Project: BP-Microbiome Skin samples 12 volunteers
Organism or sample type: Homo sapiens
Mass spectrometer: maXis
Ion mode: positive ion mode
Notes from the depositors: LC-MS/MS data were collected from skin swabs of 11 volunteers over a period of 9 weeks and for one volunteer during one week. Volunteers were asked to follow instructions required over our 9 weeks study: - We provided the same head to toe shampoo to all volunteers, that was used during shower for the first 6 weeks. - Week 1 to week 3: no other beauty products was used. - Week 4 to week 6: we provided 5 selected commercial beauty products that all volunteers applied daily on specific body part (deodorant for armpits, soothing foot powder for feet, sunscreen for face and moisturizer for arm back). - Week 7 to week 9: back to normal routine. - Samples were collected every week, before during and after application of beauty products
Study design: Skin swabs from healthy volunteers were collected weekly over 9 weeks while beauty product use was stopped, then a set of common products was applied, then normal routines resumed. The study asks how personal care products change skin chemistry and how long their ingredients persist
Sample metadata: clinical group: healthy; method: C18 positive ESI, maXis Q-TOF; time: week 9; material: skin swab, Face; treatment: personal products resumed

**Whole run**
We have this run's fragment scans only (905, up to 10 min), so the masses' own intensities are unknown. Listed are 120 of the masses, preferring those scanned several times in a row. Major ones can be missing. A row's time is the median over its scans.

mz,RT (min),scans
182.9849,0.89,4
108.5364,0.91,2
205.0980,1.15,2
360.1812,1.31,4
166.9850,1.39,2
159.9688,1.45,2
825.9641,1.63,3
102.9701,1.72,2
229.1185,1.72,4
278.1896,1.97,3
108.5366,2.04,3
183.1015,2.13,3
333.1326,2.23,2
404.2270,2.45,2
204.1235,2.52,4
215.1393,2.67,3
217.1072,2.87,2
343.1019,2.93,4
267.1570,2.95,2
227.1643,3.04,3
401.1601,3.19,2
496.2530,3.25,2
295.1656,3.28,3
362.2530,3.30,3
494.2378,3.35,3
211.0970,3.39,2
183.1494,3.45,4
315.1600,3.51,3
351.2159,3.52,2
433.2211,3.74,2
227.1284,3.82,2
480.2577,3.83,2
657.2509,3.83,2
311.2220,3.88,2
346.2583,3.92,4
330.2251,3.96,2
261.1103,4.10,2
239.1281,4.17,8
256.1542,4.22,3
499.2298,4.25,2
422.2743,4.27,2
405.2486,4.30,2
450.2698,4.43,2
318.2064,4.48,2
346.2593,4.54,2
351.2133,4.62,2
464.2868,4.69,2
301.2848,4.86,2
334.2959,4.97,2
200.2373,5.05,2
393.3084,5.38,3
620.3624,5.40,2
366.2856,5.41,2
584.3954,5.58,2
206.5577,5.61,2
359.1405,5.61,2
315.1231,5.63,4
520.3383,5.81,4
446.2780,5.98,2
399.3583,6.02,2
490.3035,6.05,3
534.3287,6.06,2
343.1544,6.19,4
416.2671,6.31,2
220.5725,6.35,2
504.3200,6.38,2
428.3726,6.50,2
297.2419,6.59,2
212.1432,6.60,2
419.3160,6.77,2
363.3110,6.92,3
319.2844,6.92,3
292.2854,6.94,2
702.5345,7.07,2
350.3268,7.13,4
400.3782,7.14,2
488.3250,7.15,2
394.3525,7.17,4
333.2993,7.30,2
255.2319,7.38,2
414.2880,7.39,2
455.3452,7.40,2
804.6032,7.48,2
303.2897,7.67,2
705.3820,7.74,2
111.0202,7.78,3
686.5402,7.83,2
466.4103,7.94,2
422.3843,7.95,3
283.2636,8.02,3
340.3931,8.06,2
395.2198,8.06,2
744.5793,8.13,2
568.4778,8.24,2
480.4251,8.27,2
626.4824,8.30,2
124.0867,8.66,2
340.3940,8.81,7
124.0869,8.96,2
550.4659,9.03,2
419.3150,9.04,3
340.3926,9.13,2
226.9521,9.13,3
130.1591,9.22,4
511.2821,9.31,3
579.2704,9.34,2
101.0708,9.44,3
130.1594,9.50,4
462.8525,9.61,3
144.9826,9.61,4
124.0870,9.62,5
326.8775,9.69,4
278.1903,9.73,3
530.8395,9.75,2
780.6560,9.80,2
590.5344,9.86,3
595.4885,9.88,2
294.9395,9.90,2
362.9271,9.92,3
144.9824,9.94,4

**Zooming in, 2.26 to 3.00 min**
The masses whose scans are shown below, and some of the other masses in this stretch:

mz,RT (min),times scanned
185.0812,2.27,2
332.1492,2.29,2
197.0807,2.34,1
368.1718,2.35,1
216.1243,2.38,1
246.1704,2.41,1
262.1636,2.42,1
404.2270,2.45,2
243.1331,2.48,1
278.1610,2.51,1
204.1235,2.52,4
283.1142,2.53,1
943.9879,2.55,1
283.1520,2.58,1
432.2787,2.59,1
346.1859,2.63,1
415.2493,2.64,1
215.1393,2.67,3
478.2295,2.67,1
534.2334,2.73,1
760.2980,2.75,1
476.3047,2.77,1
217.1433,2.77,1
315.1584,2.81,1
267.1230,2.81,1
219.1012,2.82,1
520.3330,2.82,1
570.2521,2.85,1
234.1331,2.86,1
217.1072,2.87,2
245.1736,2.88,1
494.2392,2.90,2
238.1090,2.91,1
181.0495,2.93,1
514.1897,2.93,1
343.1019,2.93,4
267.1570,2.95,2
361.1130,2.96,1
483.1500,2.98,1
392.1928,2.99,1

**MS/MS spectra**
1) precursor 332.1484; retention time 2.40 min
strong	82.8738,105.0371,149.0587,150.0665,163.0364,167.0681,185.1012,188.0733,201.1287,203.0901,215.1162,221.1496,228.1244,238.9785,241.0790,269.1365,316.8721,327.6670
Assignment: Ion formula probably C18H22NO5+. Much of the strong signal is not assigned to this ion.

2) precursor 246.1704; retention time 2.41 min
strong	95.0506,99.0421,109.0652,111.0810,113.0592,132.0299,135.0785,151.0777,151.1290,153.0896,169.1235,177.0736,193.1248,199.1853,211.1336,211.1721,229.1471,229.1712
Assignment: Ion formula probably C12H24NO4+.

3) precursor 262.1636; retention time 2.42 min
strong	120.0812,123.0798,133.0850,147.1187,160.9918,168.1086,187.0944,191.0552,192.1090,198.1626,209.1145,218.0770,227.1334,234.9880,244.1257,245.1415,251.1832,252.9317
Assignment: Ion formula probably C12H24NO5+. The call may need more than this one scan. Much of the strong signal is not assigned to this ion.

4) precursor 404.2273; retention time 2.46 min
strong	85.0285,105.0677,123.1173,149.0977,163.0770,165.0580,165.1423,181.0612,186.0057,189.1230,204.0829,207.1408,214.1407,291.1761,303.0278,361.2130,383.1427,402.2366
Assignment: Ion formula probably C19H34NO8+. A better scan would help confirm this. Much of the strong signal is not assigned to this ion.

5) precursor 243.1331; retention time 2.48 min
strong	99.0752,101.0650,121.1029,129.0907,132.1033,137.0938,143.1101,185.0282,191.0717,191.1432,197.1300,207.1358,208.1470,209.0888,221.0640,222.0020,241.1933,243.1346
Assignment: Ion formula probably C11H19N2O4+. A better scan would help confirm this. Much of the strong signal is not assigned to this ion.

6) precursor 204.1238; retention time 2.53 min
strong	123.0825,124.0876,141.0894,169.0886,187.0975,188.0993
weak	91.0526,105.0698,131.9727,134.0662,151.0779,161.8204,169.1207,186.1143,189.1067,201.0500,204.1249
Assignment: The ion is C9H18NO4+. A better scan would help confirm this.

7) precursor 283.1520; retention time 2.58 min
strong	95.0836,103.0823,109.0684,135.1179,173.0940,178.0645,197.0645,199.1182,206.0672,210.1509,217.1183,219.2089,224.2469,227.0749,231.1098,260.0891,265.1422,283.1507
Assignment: Neutral losses: H2O to 265.1422. Formula: undetermined. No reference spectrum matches.

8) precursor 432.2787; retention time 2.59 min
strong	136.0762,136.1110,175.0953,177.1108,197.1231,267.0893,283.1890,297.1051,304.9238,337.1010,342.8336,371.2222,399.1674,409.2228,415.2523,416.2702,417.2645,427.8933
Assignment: The ion is C18H42NO10+. A better scan would help confirm this. Much of the strong signal is not assigned to this ion.

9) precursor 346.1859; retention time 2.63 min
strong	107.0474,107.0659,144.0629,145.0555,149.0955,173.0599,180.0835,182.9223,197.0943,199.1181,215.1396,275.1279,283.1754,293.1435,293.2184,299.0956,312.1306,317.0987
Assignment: Ion formula probably C16H28NO7+. A better scan would help confirm this. Much of the strong signal is not assigned to this ion.

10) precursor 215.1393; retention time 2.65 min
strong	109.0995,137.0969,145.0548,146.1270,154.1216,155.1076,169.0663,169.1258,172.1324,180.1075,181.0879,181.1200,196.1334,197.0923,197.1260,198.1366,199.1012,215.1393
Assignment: Ion C10H19N2O3+, likely [M+H]+ of C10H18N2O3; structure open.
Assigned peaks: 137.0969 C9H13O+ (CH6N2O2 lost); 154.1216 C9H16NO+ (CH3NO2 lost); 155.1076 C9H15O2+ (CH4N2O lost); 172.1324 C9H18NO2+ (HNCO lost); 215.1393 precursor

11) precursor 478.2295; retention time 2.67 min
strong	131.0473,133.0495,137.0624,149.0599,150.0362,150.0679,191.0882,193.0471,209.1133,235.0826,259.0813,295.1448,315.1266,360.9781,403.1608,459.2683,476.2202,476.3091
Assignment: Ion formula probably C21H36NO11+. A better scan would help confirm this. Much of the strong signal is not assigned to this ion.

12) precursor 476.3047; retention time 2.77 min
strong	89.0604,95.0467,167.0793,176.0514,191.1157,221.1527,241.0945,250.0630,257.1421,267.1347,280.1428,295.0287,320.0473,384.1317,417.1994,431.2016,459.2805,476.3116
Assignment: Neutral losses: NH3 to 459.2805. Low-mass fragments fit 89.0604 C4H9O2+. Often a marker: 89.0604 (polyethylene glycol unit); isomers are possible. Formula: undetermined. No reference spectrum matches.

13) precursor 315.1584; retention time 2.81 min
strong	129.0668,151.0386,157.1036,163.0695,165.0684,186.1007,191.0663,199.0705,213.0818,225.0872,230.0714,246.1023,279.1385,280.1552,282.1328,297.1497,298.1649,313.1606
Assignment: The ion is C19H23O4+. Much of the strong signal is not assigned to this ion.

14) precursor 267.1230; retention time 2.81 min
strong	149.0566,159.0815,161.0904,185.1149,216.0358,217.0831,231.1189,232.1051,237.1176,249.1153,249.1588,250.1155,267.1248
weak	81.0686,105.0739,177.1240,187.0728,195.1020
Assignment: The ion is C14H19O5+. A better scan would help confirm this. Much of the strong signal is not assigned to this ion.

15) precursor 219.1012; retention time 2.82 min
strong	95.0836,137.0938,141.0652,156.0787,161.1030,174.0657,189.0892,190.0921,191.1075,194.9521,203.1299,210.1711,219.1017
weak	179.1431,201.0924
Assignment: The ion is C13H15O3+. A better scan would help confirm this.

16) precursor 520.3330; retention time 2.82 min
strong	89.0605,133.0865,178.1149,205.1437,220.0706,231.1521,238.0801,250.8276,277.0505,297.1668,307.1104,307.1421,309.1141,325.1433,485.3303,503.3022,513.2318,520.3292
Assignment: The ion is C22H50NO12+. A better scan would help confirm this.

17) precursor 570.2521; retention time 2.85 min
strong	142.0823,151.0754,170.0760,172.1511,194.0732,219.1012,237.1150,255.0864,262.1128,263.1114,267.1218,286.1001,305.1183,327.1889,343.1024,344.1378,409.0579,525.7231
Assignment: The ion is C27H40NO12+. A better scan would help confirm this.
Assigned peaks: 151.0754 C9H11O2+; 219.1012 C13H15O3+; 255.0864 C12H15O6+; 263.1114 C11H19O7+; 267.1218 C14H19O5+; 305.1183 C20H17O3+; 343.1024 C15H19O9+

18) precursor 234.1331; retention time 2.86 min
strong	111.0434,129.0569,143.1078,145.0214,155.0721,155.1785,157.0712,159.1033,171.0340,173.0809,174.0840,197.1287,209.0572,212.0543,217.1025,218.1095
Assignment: Ion formula probably C10H20NO5+. Much of the strong signal is not assigned to this ion.

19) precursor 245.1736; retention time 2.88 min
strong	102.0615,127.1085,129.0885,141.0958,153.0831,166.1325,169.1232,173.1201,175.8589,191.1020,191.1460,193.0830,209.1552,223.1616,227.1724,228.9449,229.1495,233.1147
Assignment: Ion formula probably C13H25O4+. A better scan would help confirm this. Much of the strong signal is not assigned to this ion.

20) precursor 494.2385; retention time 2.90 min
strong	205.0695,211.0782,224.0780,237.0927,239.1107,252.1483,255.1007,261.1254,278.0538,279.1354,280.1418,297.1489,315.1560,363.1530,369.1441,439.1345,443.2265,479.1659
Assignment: Ion formula probably C25H36NO9+.
Assigned peaks: 205.0695 C8H13O6+; 224.0780 C7H14NO7+; 237.0927 C16H13O2+; 239.1107 C9H19O7+; 255.1007 C16H15O3+; 261.1254 C19H17O+; 297.1489 C19H21O3+; 315.1560 C19H23O4+

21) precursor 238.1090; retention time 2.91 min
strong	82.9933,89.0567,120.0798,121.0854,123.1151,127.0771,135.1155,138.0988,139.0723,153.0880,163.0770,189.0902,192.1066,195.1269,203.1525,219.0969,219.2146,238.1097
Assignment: Neutral losses: C2H5NO2 to 163.0770. Tentative formulas, best first: C12H16NO4+ 0.17. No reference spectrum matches.

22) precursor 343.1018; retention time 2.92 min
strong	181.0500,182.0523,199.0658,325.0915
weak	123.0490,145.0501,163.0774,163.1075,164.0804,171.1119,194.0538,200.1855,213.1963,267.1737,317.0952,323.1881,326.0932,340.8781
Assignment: Ion formula probably C15H19O9+. A better scan would help confirm this. Much of the strong signal is not assigned to this ion.

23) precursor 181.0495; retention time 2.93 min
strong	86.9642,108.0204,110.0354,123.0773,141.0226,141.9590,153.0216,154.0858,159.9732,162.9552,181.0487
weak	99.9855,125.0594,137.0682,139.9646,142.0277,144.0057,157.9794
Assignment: Ion formula probably C9H9O4+. A better scan would help confirm this.

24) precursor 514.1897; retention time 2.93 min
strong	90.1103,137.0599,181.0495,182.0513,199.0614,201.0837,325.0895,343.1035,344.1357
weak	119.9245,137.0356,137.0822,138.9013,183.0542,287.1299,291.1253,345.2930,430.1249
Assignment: Ion formula probably C23H32NO12+.
Assigned peaks: 137.0599 C8H9O2+; 137.0822 C5H13O4+; 181.0495 C9H9O4+; 199.0614 C9H11O5+; 325.0895 C15H17O8+; 343.1035 C15H19O9+; 344.1357 C15H22NO8+

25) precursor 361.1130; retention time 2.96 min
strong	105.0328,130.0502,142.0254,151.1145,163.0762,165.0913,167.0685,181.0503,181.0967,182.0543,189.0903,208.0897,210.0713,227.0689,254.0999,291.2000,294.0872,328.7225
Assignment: Ion formula probably C15H21O10+. Another ion of the same compound would help confirm this. Much of the strong signal is not assigned to this ion.

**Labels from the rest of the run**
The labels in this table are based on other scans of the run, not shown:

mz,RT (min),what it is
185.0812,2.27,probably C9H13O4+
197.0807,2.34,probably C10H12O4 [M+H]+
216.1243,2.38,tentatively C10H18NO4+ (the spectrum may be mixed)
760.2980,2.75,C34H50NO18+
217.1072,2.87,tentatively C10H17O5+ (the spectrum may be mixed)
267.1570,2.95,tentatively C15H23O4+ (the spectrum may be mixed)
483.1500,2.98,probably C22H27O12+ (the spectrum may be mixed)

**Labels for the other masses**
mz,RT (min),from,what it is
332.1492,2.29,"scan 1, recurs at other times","tentatively C18H22NO5+ (the spectrum may be mixed) (perhaps background, or a peak's tail)"
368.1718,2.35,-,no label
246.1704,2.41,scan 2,tentatively C12H24NO4+
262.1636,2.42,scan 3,tentatively C12H24NO5+ (the spectrum may be mixed)
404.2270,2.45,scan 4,tentatively C19H34NO8+ (the spectrum may be mixed)
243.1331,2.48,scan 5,tentatively C11H19N2O4+ (the spectrum may be mixed)
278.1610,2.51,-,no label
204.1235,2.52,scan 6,probably C9H18NO4+
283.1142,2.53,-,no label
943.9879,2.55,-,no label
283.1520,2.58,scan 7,no label
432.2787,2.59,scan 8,probably C18H42NO10+ (the spectrum may be mixed)
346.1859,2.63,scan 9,tentatively C16H28NO7+ (the spectrum may be mixed)
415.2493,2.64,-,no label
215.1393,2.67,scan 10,probably C10H18N2O3 [M+H]+
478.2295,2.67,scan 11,tentatively C21H36NO11+ (the spectrum may be mixed)
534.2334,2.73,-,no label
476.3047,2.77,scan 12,no label
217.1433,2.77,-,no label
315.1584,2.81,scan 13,probably C19H23O4+ (the spectrum may be mixed)
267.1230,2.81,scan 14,probably C14H19O5+ (the spectrum may be mixed)
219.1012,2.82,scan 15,probably C13H15O3+
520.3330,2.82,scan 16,probably C22H50NO12+
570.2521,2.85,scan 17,probably C27H40NO12+
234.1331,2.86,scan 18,tentatively C10H20NO5+ (the spectrum may be mixed)
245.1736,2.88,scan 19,tentatively C13H25O4+ (the spectrum may be mixed)
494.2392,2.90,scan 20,tentatively C25H36NO9+
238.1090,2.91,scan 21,no label
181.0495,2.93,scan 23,tentatively C9H9O4+
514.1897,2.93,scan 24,tentatively C23H32NO12+
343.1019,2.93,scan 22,tentatively C15H19O9+ (the spectrum may be mixed)
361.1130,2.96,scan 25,tentatively C15H21O10+ (the spectrum may be mixed)
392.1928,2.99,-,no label